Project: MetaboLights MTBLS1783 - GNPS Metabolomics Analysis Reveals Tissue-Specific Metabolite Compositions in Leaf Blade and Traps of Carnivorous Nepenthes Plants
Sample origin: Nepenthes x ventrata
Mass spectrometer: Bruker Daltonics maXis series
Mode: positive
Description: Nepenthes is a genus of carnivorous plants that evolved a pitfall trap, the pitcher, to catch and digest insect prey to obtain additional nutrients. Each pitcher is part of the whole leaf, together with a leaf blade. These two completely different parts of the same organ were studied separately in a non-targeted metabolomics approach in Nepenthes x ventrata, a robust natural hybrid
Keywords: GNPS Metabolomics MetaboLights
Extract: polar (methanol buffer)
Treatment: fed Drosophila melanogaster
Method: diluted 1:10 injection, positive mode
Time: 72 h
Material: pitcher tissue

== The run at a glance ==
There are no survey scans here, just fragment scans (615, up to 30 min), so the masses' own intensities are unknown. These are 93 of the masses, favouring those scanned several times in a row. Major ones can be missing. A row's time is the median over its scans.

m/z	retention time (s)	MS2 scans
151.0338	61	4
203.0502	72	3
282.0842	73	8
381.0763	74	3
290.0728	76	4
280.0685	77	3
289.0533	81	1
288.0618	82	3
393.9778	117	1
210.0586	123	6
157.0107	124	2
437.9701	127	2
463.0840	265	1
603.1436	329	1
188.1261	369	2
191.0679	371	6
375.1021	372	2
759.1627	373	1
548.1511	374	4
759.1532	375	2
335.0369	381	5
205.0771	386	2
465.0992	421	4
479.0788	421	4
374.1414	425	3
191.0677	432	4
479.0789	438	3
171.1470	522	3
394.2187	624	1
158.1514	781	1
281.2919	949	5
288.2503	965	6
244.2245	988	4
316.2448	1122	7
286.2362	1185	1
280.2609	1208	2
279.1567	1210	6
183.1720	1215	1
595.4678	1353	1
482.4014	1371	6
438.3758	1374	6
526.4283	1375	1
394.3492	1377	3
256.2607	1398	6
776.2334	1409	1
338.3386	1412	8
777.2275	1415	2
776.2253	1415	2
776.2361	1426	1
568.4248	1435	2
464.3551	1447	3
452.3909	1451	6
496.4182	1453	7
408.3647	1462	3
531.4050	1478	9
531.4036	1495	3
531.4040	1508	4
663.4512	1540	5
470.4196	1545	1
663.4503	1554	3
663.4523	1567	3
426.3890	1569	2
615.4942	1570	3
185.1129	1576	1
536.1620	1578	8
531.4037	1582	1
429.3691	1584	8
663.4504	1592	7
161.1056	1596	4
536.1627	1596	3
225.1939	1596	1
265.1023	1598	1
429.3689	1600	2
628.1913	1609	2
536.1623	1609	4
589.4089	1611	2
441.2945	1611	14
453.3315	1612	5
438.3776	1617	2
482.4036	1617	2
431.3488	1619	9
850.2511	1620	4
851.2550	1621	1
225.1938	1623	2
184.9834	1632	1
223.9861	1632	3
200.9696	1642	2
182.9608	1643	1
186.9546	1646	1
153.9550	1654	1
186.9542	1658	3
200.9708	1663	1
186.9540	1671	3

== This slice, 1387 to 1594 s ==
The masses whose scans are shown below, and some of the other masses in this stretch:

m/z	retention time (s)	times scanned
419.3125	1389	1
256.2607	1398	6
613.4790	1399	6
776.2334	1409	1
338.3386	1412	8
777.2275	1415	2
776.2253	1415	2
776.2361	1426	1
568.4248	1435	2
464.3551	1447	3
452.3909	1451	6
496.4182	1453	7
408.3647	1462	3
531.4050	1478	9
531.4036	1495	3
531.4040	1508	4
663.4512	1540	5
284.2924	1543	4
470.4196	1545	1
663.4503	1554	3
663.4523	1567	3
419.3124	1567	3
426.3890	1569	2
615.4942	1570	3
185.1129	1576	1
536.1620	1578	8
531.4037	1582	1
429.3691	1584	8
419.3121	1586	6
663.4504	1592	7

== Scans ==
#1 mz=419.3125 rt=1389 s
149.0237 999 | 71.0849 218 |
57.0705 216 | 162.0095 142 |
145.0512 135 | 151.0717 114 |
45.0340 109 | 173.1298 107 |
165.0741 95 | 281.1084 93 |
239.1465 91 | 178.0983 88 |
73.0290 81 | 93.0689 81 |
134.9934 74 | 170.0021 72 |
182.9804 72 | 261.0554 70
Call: Likely formula C26H42O4 ([M+H]+, ion C26H43O4+).
Peak formulas, by exact mass: m/z 45.0340 C2H5O+ | m/z 57.0705 C4H9+ | m/z 71.0849 C5H11+ | m/z 73.0290 C3H5O2+ | m/z 93.0689 C7H9+ | m/z 149.0237 C8H5O3+
Structure candidates for C26H42O4 [M+H]+, most likely first: 0.07 Diisononyl phthalate, CC(C)CCCCCCOC(=O)c1ccccc1C(=O)OCCCCCCC(C)C | 0.05 Octyl decyl phthalate, CCCCCCCCCCOC(=O)c1ccccc1C(=O)OCCCCCCCC | 0.88 not listed

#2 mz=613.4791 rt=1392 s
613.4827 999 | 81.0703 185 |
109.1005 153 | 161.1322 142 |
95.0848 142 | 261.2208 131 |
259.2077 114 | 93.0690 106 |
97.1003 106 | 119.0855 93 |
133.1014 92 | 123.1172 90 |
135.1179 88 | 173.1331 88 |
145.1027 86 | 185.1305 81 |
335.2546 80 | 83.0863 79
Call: Likely formula C39H64O5 ([M+H]+, ion C39H65O5+).
Peak formulas, by exact mass: m/z 81.0703 C6H9+ | m/z 83.0863 C6H11+ | m/z 93.0690 C7H9+ | m/z 95.0848 C7H11+ | m/z 97.1003 C7H13+ | m/z 109.1005 C8H13+ | m/z 119.0855 C9H11+ | m/z 123.1172 C9H15+ | m/z 133.1014 C10H13+ | m/z 161.1322 C12H17+ | m/z 173.1331 C13H17+ | m/z 261.2208 C18H29O+ | m/z 613.4827 C39H65O5+ precursor

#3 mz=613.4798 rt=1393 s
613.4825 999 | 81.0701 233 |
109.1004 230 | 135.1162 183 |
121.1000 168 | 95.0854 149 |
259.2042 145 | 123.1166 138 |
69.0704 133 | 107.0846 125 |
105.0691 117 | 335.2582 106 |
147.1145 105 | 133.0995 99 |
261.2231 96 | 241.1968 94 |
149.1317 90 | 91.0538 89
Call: Tentative composition C39H65O5+.
Peak formulas, by exact mass: m/z 69.0704 C5H9+ | m/z 81.0701 C6H9+ | m/z 91.0538 C7H7+ | m/z 95.0854 C7H11+ | m/z 105.0691 C8H9+ | m/z 107.0846 C8H11+ | m/z 109.1004 C8H13+ | m/z 121.1000 C9H13+ | m/z 123.1166 C9H15+ | m/z 135.1162 C10H15+ | m/z 149.1317 C11H17+ | m/z 259.2042 C18H27O+ | m/z 335.2582 C21H35O3+ | m/z 613.4825 C39H65O5+ precursor

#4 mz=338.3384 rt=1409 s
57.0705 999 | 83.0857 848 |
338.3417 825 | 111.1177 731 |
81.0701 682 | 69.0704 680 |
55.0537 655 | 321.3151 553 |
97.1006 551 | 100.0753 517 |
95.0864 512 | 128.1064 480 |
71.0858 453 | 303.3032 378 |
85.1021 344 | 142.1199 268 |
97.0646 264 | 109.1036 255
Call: Tentative composition C22H44NO+.
Peak formulas, by exact mass: m/z 55.0537 C4H7+ | m/z 57.0705 C4H9+ | m/z 69.0704 C5H9+ | m/z 71.0858 C5H11+ | m/z 81.0701 C6H9+ | m/z 83.0857 C6H11+ | m/z 85.1021 C6H13+ | m/z 95.0864 C7H11+ | m/z 97.0646 C6H9O+ | m/z 97.1006 C7H13+ | m/z 100.0753 C5H10NO+ | m/z 111.1177 C8H15+ | m/z 128.1064 C7H14NO+ | m/z 303.3032 C22H39+ (H2O + NH3 lost) | m/z 321.3151 C22H41O+ (NH3 lost) | m/z 338.3417 C22H44NO+ precursor

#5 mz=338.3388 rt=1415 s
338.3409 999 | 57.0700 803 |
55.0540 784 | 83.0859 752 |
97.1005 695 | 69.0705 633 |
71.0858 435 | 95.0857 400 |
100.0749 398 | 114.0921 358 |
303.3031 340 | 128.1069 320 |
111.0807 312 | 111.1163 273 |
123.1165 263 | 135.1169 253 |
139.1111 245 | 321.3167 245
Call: Tentative composition C22H44NO+.
Peak formulas, by exact mass: m/z 55.0540 C4H7+ | m/z 57.0700 C4H9+ | m/z 69.0705 C5H9+ | m/z 71.0858 C5H11+ | m/z 83.0859 C6H11+ | m/z 95.0857 C7H11+ | m/z 97.1005 C7H13+ | m/z 100.0749 C5H10NO+ | m/z 111.0807 C7H11O+ | m/z 111.1163 C8H15+ | m/z 114.0921 C6H12NO+ | m/z 123.1165 C9H15+ | m/z 128.1069 C7H14NO+ | m/z 135.1169 C10H15+ | m/z 139.1111 C9H15O+ | m/z 303.3031 C22H39+ (H2O + NH3 lost) | m/z 321.3167 C22H41O+ (NH3 lost) | m/z 338.3409 C22H44NO+ precursor

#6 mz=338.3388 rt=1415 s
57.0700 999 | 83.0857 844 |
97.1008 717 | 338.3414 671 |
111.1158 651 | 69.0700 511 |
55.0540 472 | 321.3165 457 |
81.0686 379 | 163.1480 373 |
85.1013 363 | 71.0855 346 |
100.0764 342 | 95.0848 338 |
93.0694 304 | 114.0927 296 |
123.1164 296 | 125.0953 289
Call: FA 22:1 amide, C22H43NO, [M+H]+ (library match).
Peak formulas, by exact mass: m/z 55.0540 C4H7+ | m/z 57.0700 C4H9+ | m/z 69.0700 C5H9+ | m/z 71.0855 C5H11+ | m/z 81.0686 C6H9+ | m/z 83.0857 C6H11+ | m/z 85.1013 C6H13+ | m/z 93.0694 C7H9+ | m/z 95.0848 C7H11+ | m/z 97.1008 C7H13+ | m/z 100.0764 C5H10NO+ | m/z 111.1158 C8H15+ | m/z 123.1164 C9H15+ | m/z 125.0953 C8H13O+ | m/z 163.1480 C12H19+ | m/z 321.3165 C22H41O+ (NH3 lost) | m/z 338.3414 C22H44NO+ precursor

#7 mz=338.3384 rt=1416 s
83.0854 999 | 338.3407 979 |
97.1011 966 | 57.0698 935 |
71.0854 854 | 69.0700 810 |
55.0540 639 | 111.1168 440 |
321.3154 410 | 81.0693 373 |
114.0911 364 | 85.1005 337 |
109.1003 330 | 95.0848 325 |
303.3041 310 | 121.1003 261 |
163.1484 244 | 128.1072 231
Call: [M+H]+ of FA 22:1 amide, C22H43NO; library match, given at the level the spectrum supports. Double-bond position and branching are not determined.
Peak formulas, by exact mass: m/z 55.0540 C4H7+ | m/z 57.0698 C4H9+ | m/z 69.0700 C5H9+ | m/z 71.0854 C5H11+ | m/z 81.0693 C6H9+ | m/z 83.0854 C6H11+ | m/z 85.1005 C6H13+ | m/z 95.0848 C7H11+ | m/z 97.1011 C7H13+ | m/z 109.1003 C8H13+ | m/z 111.1168 C8H15+ | m/z 114.0911 C6H12NO+ | m/z 121.1003 C9H13+ | m/z 128.1072 C7H14NO+ | m/z 163.1484 C12H19+ | m/z 303.3041 C22H39+ (H2O + NH3 lost) | m/z 321.3154 C22H41O+ (NH3 lost) | m/z 338.3407 C22H44NO+ precursor

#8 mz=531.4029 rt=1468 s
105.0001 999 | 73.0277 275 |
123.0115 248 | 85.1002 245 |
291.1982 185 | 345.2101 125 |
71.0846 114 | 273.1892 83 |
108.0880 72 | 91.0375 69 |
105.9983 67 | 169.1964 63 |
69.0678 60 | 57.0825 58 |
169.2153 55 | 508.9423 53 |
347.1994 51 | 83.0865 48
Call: Likely formula C30H58O5S ([M+H]+, ion C30H59O5S+).
Peak formulas, by exact mass: m/z 71.0846 C5H11+ | m/z 73.0277 C3H5O2+ | m/z 83.0865 C6H11+ | m/z 85.1002 C6H13+ | m/z 105.0001 C3H5O2S+ | m/z 123.0115 C3H7O3S+ | m/z 273.1892 C15H29O2S+ | m/z 291.1982 C15H31O3S+ | m/z 345.2101 C18H33O4S+

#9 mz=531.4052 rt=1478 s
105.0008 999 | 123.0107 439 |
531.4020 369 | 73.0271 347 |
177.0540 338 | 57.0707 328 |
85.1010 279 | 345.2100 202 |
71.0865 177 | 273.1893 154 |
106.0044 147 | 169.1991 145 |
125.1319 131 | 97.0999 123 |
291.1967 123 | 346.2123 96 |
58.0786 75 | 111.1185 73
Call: [M+H]+ of C30H58O5S; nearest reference C(C)CCCC(O)CCCCCCOC(=O)CCSCCC(=O)OCCCCCCCCCCCC, or a close isomer. Chain, branch and double-bond positions are not determined.
Peak formulas, by exact mass: m/z 71.0865 C5H11+ | m/z 73.0271 C3H5O2+ | m/z 85.1010 C6H13+ | m/z 97.0999 C7H13+ | m/z 105.0008 C3H5O2S+ | m/z 123.0107 C3H7O3S+ | m/z 125.1319 C9H17+ | m/z 273.1893 C15H29O2S+ | m/z 345.2100 C18H33O4S+ | m/z 531.4020 C30H59O5S+ precursor

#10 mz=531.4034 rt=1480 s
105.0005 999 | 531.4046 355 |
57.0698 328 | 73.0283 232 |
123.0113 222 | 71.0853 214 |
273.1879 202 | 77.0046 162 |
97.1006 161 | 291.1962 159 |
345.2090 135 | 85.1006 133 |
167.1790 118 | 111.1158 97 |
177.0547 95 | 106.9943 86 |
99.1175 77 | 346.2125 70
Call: Level 3: C30H58O5S | [M+H]+ | CCCCCCCCCCCCOC(=O)CCSCCC(=O)OCCCCCCC(O)CCCCC or isomer Chain, branch and double-bond positions are not determined.
Peak formulas, by exact mass: m/z 71.0853 C5H11+ | m/z 73.0283 C3H5O2+ | m/z 77.0046 C2H5OS+ | m/z 85.1006 C6H13+ | m/z 97.1006 C7H13+ | m/z 99.1175 C7H15+ | m/z 105.0005 C3H5O2S+ | m/z 111.1158 C8H15+ | m/z 123.0113 C3H7O3S+ | m/z 167.1790 C12H23+ | m/z 273.1879 C15H29O2S+ | m/z 345.2090 C18H33O4S+ | m/z 531.4046 C30H59O5S+ precursor

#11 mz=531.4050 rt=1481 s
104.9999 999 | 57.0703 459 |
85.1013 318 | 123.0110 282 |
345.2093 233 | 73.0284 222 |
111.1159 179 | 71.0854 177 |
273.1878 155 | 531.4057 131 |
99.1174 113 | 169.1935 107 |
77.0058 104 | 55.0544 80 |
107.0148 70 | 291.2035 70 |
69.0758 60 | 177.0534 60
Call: [M+H]+ of C30H58O5S; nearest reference CCCCCCCCCCCCOC(=O)CCSCCC(=O)OCCCCCCC(O)CCCCC, or a close isomer. Chain, branch and double-bond positions are not determined.
Peak formulas, by exact mass: m/z 71.0854 C5H11+ | m/z 73.0284 C3H5O2+ | m/z 77.0058 C2H5OS+ | m/z 85.1013 C6H13+ | m/z 99.1174 C7H15+ | m/z 104.9999 C3H5O2S+ | m/z 111.1159 C8H15+ | m/z 123.0110 C3H7O3S+ | m/z 169.1935 C12H25+ | m/z 273.1878 C15H29O2S+ | m/z 345.2093 C18H33O4S+ | m/z 531.4057 C30H59O5S+ precursor

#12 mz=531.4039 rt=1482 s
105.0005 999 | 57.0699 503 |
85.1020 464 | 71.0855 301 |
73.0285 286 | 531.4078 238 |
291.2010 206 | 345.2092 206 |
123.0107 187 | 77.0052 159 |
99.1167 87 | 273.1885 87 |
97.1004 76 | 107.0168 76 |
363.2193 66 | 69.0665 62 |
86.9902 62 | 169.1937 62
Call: [M+H]+ of C30H58O5S; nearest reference CCCCCCCCCCCCOC(=O)CCSCCC(=O)OCCCCCCC(O)CCCCC, or a close isomer. The spectrum does not place double bonds or branches.
Peak formulas, by exact mass: m/z 71.0855 C5H11+ | m/z 73.0285 C3H5O2+ | m/z 77.0052 C2H5OS+ | m/z 85.1020 C6H13+ | m/z 97.1004 C7H13+ | m/z 99.1167 C7H15+ | m/z 105.0005 C3H5O2S+ | m/z 123.0107 C3H7O3S+ | m/z 169.1937 C12H25+ | m/z 273.1885 C15H29O2S+ | m/z 345.2092 C18H33O4S+ | m/z 363.2193 C18H35O5S+ | m/z 531.4078 C30H59O5S+ precursor

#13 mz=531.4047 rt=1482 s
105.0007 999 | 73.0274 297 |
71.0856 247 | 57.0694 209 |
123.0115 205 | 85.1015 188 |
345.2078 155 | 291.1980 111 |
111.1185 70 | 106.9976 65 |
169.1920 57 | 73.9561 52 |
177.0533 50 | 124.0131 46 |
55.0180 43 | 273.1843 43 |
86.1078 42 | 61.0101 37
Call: [M+H]+ of C30H58O5S; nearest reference C(CSCCC(=O)OCCCCCCC(O)CCCCC)C(=O)OCCCCCCCCCCCC, or a close isomer. The spectrum does not place double bonds or branches.
Peak formulas, by exact mass: m/z 71.0856 C5H11+ | m/z 73.0274 C3H5O2+ | m/z 85.1015 C6H13+ | m/z 105.0007 C3H5O2S+ | m/z 123.0115 C3H7O3S+ | m/z 273.1843 C18H25O2+ | m/z 291.1980 C15H31O3S+ | m/z 345.2078 C18H33O4S+

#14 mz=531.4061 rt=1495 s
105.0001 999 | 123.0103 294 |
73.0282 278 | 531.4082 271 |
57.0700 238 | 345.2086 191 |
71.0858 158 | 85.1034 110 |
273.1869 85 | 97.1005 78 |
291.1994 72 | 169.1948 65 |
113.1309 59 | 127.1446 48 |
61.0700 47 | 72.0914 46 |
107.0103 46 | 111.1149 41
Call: C30H58O5S, [M+H]+: CCCCCCCCCCCCOC(=O)CCSCCC(=O)OCCCCCCC(O)CCCCC or an isomer (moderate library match). Branching and double-bond position are not determined by this spectrum.
Peak formulas, by exact mass: m/z 71.0858 C5H11+ | m/z 73.0282 C3H5O2+ | m/z 97.1005 C7H13+ | m/z 105.0001 C3H5O2S+ | m/z 123.0103 C3H7O3S+ | m/z 169.1948 C12H25+ | m/z 273.1869 C15H29O2S+ | m/z 291.1994 C15H31O3S+ | m/z 345.2086 C18H33O4S+ | m/z 531.4082 C30H59O5S+ precursor

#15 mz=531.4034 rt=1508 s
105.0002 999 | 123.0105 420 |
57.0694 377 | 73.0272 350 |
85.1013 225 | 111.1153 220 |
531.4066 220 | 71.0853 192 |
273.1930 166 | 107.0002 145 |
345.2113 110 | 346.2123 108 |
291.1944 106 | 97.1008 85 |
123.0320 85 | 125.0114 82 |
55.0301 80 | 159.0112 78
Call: Level 3: C30H58O5S | [M+H]+ | C(CCC)CCCCCCCCOC(=O)CCSCCC(=O)OCCCCCCC(O)CCCCC or isomer Branching and double-bond position are not determined by this spectrum.
Peak formulas, by exact mass: m/z 71.0853 C5H11+ | m/z 73.0272 C3H5O2+ | m/z 85.1013 C6H13+ | m/z 97.1008 C7H13+ | m/z 105.0002 C3H5O2S+ | m/z 111.1153 C8H15+ | m/z 123.0105 C3H7O3S+ | m/z 159.0112 C6H7O3S+ | m/z 291.1944 C18H27O3+ | m/z 345.2113 C18H33O4S+ | m/z 531.4066 C30H59O5S+ precursor

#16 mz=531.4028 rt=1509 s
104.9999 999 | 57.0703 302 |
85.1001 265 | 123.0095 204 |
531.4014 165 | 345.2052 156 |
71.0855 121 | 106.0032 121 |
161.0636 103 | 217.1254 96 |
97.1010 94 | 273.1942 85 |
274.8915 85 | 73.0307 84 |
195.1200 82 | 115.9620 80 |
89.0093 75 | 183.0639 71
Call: Likely formula C30H58O5S ([M+H]+, ion C30H59O5S+).
Peak formulas, by exact mass: m/z 57.0703 C4H9+ | m/z 71.0855 C5H11+ | m/z 85.1001 C6H13+ | m/z 97.1010 C7H13+ | m/z 104.9999 C3H5O2S+ | m/z 123.0095 C3H7O3S+ | m/z 161.0636 C7H13O2S+ | m/z 183.0639 C9H11O4+ | m/z 195.1200 C12H19S+ | m/z 217.1254 C11H21O2S+ | m/z 531.4014 C30H59O5S+ precursor

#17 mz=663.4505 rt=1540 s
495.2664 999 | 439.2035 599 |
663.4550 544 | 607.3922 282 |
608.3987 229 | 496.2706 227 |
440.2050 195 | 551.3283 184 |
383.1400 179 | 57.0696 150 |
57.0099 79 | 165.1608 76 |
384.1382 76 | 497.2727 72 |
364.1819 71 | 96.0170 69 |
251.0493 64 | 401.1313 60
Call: Level 3: C42H63O4P | [M+H]+ | Tris(2,4-di-tert-butylphenyl)phosphate or isomer | CC(C)(C)c1ccc(OP(=O)(Oc2ccc(C(C)(C)C)cc2C(C)(C)C)Oc2ccc(C(C)(C)C)cc2C(C)(C)C)c(C(C)(C)C)c1.
Peak formulas, by exact mass: m/z 383.1400 C22H24O4P+ | m/z 439.2035 C26H32O4P+ | m/z 495.2664 C30H40O4P+ | m/z 551.3283 C34H48O4P+ | m/z 607.3922 C38H56O4P+ (C4H8 lost) | m/z 608.3987 C38H57O4P+• | m/z 663.4550 C42H64O4P+ precursor

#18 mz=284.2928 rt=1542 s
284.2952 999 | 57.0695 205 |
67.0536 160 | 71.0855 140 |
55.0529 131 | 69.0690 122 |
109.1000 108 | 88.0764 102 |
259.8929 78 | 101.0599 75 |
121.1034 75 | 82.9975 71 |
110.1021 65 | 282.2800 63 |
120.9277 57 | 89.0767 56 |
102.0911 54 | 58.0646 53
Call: The ion is C18H38NO+.
Peak formulas, by exact mass: m/z 55.0529 C4H7+ | m/z 57.0695 C4H9+ | m/z 58.0646 C3H8N+ | m/z 67.0536 C5H7+ | m/z 69.0690 C5H9+ | m/z 71.0855 C5H11+ | m/z 88.0764 C4H10NO+ | m/z 102.0911 C5H12NO+ | m/z 109.1000 C8H13+ | m/z 284.2952 C18H38NO+ precursor

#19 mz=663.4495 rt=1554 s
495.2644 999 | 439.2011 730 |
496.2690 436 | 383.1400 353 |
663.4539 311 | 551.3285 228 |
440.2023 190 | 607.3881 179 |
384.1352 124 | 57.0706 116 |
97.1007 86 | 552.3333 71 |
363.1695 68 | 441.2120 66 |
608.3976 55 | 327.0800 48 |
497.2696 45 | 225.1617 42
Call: Formula C42H63O4P, ion [M+H]+. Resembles Tris(2,4-di-tert-butylphenyl)phosphate (CC(C)(C)c1ccc(OP(=O)(Oc2ccc(C(C)(C)C)cc2C(C)(C)C)Oc2ccc(C(C)(C)C)cc2C(C)(C)C)c(C(C)(C)C)c1) but not peak for peak; possibly an isomer.
Peak formulas, by exact mass: m/z 383.1400 C22H24O4P+ | m/z 439.2011 C26H32O4P+ | m/z 495.2644 C30H40O4P+ | m/z 551.3285 C34H48O4P+ | m/z 607.3881 C38H56O4P+ (C4H8 lost) | m/z 663.4539 C42H64O4P+ precursor

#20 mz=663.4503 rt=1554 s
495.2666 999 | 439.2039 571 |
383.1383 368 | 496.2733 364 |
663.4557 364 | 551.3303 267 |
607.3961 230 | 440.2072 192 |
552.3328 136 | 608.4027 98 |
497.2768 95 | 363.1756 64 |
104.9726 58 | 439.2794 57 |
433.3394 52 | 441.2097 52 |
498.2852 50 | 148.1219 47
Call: Formula C42H63O4P, ion [M+H]+. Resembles Tris(2,4-di-tert-butylphenyl)phosphate (CC(C)(C)c1ccc(OP(=O)(Oc2ccc(C(C)(C)C)cc2C(C)(C)C)Oc2ccc(C(C)(C)C)cc2C(C)(C)C)c(C(C)(C)C)c1) but not peak for peak; possibly an isomer.
Peak formulas, by exact mass: m/z 383.1383 C22H24O4P+ | m/z 439.2039 C26H32O4P+ | m/z 495.2666 C30H40O4P+ | m/z 496.2733 C30H41O4P+• | m/z 551.3303 C34H48O4P+ | m/z 552.3328 C34H49O4P+• | m/z 663.4557 C42H64O4P+ precursor

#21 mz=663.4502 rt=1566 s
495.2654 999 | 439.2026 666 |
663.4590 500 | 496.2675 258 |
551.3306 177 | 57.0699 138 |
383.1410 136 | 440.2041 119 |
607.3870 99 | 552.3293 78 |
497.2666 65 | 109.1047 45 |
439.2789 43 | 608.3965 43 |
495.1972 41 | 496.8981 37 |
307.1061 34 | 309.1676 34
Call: C42H63O4P, [M+H]+: Tris(2,4-di-tert-butylphenyl)phosphate or an isomer (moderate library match). c1cc(OP(=O)(Oc2ccc(C(C)(C)C)cc2C(C)(C)C)Oc2ccc(C(C)(C)C)cc2C(C)(C)C)c(C(C)(C)C)cc1C(C)(C)C.
Peak formulas, by exact mass: m/z 383.1410 C22H24O4P+ | m/z 439.2026 C26H32O4P+ | m/z 495.2654 C30H40O4P+ | m/z 551.3306 C34H48O4P+ | m/z 607.3870 C38H56O4P+ (C4H8 lost) | m/z 663.4590 C42H64O4P+ precursor

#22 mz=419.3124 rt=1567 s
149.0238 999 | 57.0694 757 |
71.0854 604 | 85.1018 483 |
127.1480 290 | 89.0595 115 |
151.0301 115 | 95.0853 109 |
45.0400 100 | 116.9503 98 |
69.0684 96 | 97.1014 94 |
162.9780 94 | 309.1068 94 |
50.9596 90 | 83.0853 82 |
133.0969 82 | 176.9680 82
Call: Low-mass fragments fit 127.1480 C9H19+, 97.1014 C7H13+, 95.0853 C7H11+, 89.0595 C4H9O2+, 85.1018 C6H13+, 83.0853 C6H11+, 71.0854 C5H11+, 57.0694 C4H9+. Tentative formulas, best first: C26H43O4+ 0.39. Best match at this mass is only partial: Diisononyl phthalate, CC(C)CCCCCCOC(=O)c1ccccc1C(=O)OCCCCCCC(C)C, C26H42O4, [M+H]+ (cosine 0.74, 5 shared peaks). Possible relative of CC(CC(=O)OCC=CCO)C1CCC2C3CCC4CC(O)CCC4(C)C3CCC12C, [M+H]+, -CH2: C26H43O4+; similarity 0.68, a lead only.

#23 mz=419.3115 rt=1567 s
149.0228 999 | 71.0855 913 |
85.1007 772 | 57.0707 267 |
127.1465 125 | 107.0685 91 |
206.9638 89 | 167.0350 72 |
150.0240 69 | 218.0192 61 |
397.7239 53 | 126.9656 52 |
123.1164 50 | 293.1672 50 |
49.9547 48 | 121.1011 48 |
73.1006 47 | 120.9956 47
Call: Low-mass fragments fit 123.1164 C9H15+, 85.1007 C6H13+, 71.0855 C5H11+, 57.0707 C4H9+. No confident formula. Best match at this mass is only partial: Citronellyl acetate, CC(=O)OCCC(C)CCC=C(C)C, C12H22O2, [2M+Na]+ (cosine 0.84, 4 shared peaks).

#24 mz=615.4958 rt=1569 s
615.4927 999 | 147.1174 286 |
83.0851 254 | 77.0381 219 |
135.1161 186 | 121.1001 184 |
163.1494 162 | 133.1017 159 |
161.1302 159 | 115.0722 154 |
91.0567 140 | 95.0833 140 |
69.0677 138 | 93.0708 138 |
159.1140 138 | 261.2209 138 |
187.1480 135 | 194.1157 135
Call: Tentative composition C39H67O5+.
Peak formulas, by exact mass: m/z 77.0381 C6H5+ | m/z 83.0851 C6H11+ | m/z 93.0708 C7H9+ | m/z 121.1001 C9H13+ | m/z 133.1017 C10H13+ | m/z 135.1161 C10H15+ | m/z 147.1174 C11H15+ | m/z 187.1480 C14H19+ | m/z 261.2209 C18H29O+ | m/z 615.4927 C39H67O5+ precursor

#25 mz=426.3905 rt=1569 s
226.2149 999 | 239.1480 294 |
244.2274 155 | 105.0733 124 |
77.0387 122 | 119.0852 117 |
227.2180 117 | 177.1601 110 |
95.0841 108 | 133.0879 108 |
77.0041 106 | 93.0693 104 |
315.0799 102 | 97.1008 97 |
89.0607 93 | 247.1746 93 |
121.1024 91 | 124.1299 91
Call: Tentative composition C26H52NO3+. A better scan would help confirm this.
Peak formulas, by exact mass: m/z 77.0387 C6H5+ | m/z 93.0693 C7H9+ | m/z 95.0841 C7H11+ | m/z 97.1008 C7H13+ | m/z 119.0852 C9H11+ | m/z 226.2149 C14H28NO+ | m/z 244.2274 C14H30NO2+

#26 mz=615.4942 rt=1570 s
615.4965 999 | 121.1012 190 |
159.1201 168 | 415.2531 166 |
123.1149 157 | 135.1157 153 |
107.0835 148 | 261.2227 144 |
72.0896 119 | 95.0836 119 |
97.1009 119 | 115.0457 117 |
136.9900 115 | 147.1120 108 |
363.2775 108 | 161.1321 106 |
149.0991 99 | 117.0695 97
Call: Tentative composition C39H67O5+. A better scan would help confirm this.

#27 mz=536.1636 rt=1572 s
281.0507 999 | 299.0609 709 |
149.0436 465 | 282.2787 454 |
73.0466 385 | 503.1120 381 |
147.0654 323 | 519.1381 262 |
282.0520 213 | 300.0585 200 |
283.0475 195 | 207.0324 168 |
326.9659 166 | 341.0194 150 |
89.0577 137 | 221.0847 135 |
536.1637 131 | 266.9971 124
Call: Mass differences fit NH3 to 519.1381. No confident formula. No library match.

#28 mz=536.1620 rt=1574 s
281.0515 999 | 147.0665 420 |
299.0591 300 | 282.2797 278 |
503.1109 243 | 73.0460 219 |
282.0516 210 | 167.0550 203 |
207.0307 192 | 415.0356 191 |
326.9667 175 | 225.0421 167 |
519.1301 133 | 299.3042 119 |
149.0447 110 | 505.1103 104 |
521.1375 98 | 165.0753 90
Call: No confident formula. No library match.

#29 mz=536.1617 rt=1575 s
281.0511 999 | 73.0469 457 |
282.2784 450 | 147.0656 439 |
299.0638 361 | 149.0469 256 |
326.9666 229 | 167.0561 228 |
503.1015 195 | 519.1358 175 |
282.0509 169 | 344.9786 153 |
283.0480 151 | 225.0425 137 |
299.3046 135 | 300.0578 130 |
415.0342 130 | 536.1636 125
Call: Mass differences fit NH3 to 519.1358. No confident formula. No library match.

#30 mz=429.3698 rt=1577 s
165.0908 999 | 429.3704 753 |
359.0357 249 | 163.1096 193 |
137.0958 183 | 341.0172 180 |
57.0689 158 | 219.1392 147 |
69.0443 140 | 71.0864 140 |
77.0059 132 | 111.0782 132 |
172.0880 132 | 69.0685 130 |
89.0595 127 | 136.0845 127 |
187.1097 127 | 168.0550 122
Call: Tentative composition C29H49O2+. A better scan would help confirm this.
Peak formulas, by exact mass: m/z 57.0689 C4H9+ | m/z 69.0685 C5H9+ | m/z 71.0864 C5H11+ | m/z 137.0958 C9H13O+ | m/z 165.0908 C10H13O2+ | m/z 172.0880 C12H12O+• | m/z 219.1392 C14H19O2+ | m/z 429.3704 C29H49O2+ precursor

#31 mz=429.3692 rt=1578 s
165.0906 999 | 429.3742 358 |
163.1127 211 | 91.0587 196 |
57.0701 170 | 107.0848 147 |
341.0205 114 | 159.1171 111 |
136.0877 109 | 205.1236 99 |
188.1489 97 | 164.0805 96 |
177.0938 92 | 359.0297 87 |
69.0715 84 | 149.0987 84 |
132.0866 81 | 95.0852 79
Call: Tentative composition C29H49O2+.
Peak formulas, by exact mass: m/z 57.0701 C4H9+ | m/z 95.0852 C7H11+ | m/z 107.0848 C8H11+ | m/z 136.0877 C9H12O+• | m/z 159.1171 C12H15+ | m/z 163.1127 C11H15O+ | m/z 165.0906 C10H13O2+ | m/z 429.3742 C29H49O2+ precursor

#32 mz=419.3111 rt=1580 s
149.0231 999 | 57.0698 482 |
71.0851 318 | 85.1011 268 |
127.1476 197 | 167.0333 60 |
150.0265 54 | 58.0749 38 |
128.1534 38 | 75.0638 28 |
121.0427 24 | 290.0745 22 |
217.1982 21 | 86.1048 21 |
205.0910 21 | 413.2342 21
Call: The ion is C26H43O4+. A better scan would help confirm this.
Peak formulas, by exact mass: m/z 57.0698 C4H9+ | m/z 71.0851 C5H11+ | m/z 85.1011 C6H13+ | m/z 127.1476 C9H19+ | m/z 149.0231 C8H5O3+ | m/z 167.0333 C8H7O4+
Structure candidates for C26H42O4 [M+H]+, most likely first: 0.21 Diisononyl phthalate, CC(C)CCCCCCOC(=O)c1ccccc1C(=O)OCCCCCCC(C)C | 0.04 bis(4,6-dimethylheptyl) benzene-1,2-dicarboxylate, CC(C)CC(C)CCCOC(=O)c1ccccc1C(=O)OCCCC(C)CC(C)C | 0.04 Dinonyl phthalate, CCCCCCCCCOC(=O)c1ccccc1C(=O)OCCCCCCCCC | 0.04 Octyl decyl phthalate, CCCCCCCCCCOC(=O)c1ccccc1C(=O)OCCCCCCCC | 0.03 2-(16-methylheptadecoxycarbonyl)benzoic acid, CC(C)CCCCCCCCCCCCCCCOC(=O)c1ccccc1C(=O)O | 0.64 not listed

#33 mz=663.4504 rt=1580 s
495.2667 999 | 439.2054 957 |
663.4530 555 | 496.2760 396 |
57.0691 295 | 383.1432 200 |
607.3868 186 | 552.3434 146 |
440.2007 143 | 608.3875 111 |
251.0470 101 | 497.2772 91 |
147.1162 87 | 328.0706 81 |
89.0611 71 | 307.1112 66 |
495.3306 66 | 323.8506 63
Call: [M+H]+ of C42H63O4P; best candidate, uncertain: Tris(2,4-di-tert-butylphenyl)phosphate, CC(C)(C)c1ccc(OP(=O)(Oc2ccc(C(C)(C)C)cc2C(C)(C)C)Oc2ccc(C(C)(C)C)cc2C(C)(C)C)c(C(C)(C)C)c1.
Peak formulas, by exact mass: m/z 57.0691 C4H9+ | m/z 147.1162 C11H15+ | m/z 307.1112 C23H15O+ | m/z 439.2054 C26H32O4P+ | m/z 495.2667 C30H40O4P+ | m/z 496.2760 C30H41O4P+• | m/z 607.3868 C38H56O4P+ (C4H8 lost) | m/z 663.4530 C42H64O4P+ precursor
Structure candidates for C42H63O4P [M+H]+, most likely first: 0.53 Tris(2,4-di-tert-butylphenyl)phosphate, CC(C)(C)c1ccc(OP(=O)(Oc2ccc(C(C)(C)C)cc2C(C)(C)C)Oc2ccc(C(C)(C)C)cc2C(C)(C)C)c(C(C)(C)C)c1 | 0.47 not listed

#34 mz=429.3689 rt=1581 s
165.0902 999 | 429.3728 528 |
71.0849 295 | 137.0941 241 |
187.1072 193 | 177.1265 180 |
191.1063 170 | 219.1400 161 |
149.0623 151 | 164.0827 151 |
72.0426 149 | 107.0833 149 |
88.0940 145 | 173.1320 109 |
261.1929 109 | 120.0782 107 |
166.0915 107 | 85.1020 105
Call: Tentative composition C29H49O2+.
Peak formulas, by exact mass: m/z 71.0849 C5H11+ | m/z 85.1020 C6H13+ | m/z 164.0827 C10H12O2+• | m/z 165.0902 C10H13O2+ | m/z 173.1320 C13H17+ | m/z 177.1265 C12H17O+ | m/z 191.1063 C12H15O2+ | m/z 429.3728 C29H49O2+ precursor

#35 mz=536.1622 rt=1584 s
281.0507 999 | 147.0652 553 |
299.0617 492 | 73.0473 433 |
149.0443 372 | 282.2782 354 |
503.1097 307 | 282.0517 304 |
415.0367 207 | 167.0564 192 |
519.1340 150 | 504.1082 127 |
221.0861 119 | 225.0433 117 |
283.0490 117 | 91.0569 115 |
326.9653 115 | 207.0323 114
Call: Mass differences fit NH3 to 519.1340. No confident formula. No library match.

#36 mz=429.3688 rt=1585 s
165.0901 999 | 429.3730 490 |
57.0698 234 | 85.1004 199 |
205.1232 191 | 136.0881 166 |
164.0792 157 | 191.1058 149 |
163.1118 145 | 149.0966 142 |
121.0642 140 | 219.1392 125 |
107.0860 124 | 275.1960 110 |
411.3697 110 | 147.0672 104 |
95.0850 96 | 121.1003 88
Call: Tentative composition C29H49O2+.
Peak formulas, by exact mass: m/z 57.0698 C4H9+ | m/z 85.1004 C6H13+ | m/z 95.0850 C7H11+ | m/z 107.0860 C8H11+ | m/z 121.0642 C8H9O+ | m/z 121.1003 C9H13+ | m/z 136.0881 C9H12O+• | m/z 149.0966 C10H13O+ | m/z 163.1118 C11H15O+ | m/z 165.0901 C10H13O2+ | m/z 191.1058 C12H15O2+ | m/z 205.1232 C13H17O2+ | m/z 219.1392 C14H19O2+ | m/z 429.3730 C29H49O2+ precursor

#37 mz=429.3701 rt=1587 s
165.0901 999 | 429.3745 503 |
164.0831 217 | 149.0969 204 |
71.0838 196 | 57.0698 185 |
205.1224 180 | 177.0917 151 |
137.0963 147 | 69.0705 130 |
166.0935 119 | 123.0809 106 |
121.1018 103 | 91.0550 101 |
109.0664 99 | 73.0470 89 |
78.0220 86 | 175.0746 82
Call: Likely formula C29H48O2 ([M+H]+, ion C29H49O2+).
Peak formulas, by exact mass: m/z 57.0698 C4H9+ | m/z 69.0705 C5H9+ | m/z 91.0550 C7H7+ | m/z 121.1018 C9H13+ | m/z 123.0809 C8H11O+ | m/z 137.0963 C9H13O+ | m/z 149.0969 C10H13O+ | m/z 164.0831 C10H12O2+• | m/z 165.0901 C10H13O2+ | m/z 175.0746 C11H11O2+ | m/z 177.0917 C11H13O2+ | m/z 205.1224 C13H17O2+ | m/z 429.3745 C29H49O2+ precursor

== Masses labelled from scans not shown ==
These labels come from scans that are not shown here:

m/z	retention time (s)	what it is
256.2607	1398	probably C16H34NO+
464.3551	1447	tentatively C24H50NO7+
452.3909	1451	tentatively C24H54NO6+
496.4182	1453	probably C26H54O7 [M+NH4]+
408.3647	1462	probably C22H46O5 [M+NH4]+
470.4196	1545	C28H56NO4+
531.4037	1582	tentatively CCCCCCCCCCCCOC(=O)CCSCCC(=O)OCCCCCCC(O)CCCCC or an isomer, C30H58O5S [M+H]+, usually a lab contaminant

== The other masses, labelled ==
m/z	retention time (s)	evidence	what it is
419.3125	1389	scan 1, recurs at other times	probably C26H42O4 [M+H]+ (perhaps background, or a peak's tail)
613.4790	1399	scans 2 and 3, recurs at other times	probably C39H64O5 [M+H]+ (perhaps background, or a peak's tail)
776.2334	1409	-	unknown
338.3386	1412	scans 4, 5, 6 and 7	putatively FA 22:1 amide, C22H43NO [M+H]+, usually a lab contaminant
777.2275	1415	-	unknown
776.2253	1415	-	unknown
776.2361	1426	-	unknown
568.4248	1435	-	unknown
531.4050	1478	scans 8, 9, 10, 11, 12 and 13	tentatively CCCCCCCCCCCCOC(=O)CCSCCC(=O)OCCCCCCC(O)CCCCC or an isomer, C30H58O5S [M+H]+, usually a lab contaminant
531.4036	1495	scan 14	tentatively CCCCCCCCCCCCOC(=O)CCSCCC(=O)OCCCCCCC(O)CCCCC or an isomer, C30H58O5S [M+H]+, usually a lab contaminant
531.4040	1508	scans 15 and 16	tentatively CCCCCCCCCCCCOC(=O)CCSCCC(=O)OCCCCCCC(O)CCCCC or an isomer, C30H58O5S [M+H]+, usually a lab contaminant
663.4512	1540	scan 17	tentatively Tris(2,4-di-tert-butylphenyl)phosphate or an isomer, C42H63O4P [M+H]+, usually a lab contaminant
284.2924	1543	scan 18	C18H38NO+
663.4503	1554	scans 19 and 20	tentatively Tris(2,4-di-tert-butylphenyl)phosphate or an isomer, C42H63O4P [M+H]+, usually a lab contaminant
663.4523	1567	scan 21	tentatively Tris(2,4-di-tert-butylphenyl)phosphate or an isomer, C42H63O4P [M+H]+, usually a lab contaminant
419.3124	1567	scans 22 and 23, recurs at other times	unknown (perhaps background, or a peak's tail)
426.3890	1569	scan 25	tentatively C26H52NO3+
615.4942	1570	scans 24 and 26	tentatively C39H67O5+
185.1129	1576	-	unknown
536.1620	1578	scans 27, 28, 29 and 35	unknown
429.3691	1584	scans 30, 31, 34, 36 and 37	probably C29H48O2 [M+H]+
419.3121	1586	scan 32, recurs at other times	probably C26H43O4+ (perhaps background, or a peak's tail)
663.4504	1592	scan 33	tentatively Tris(2,4-di-tert-butylphenyl)phosphate, C42H63O4P [M+H]+, usually a lab contaminant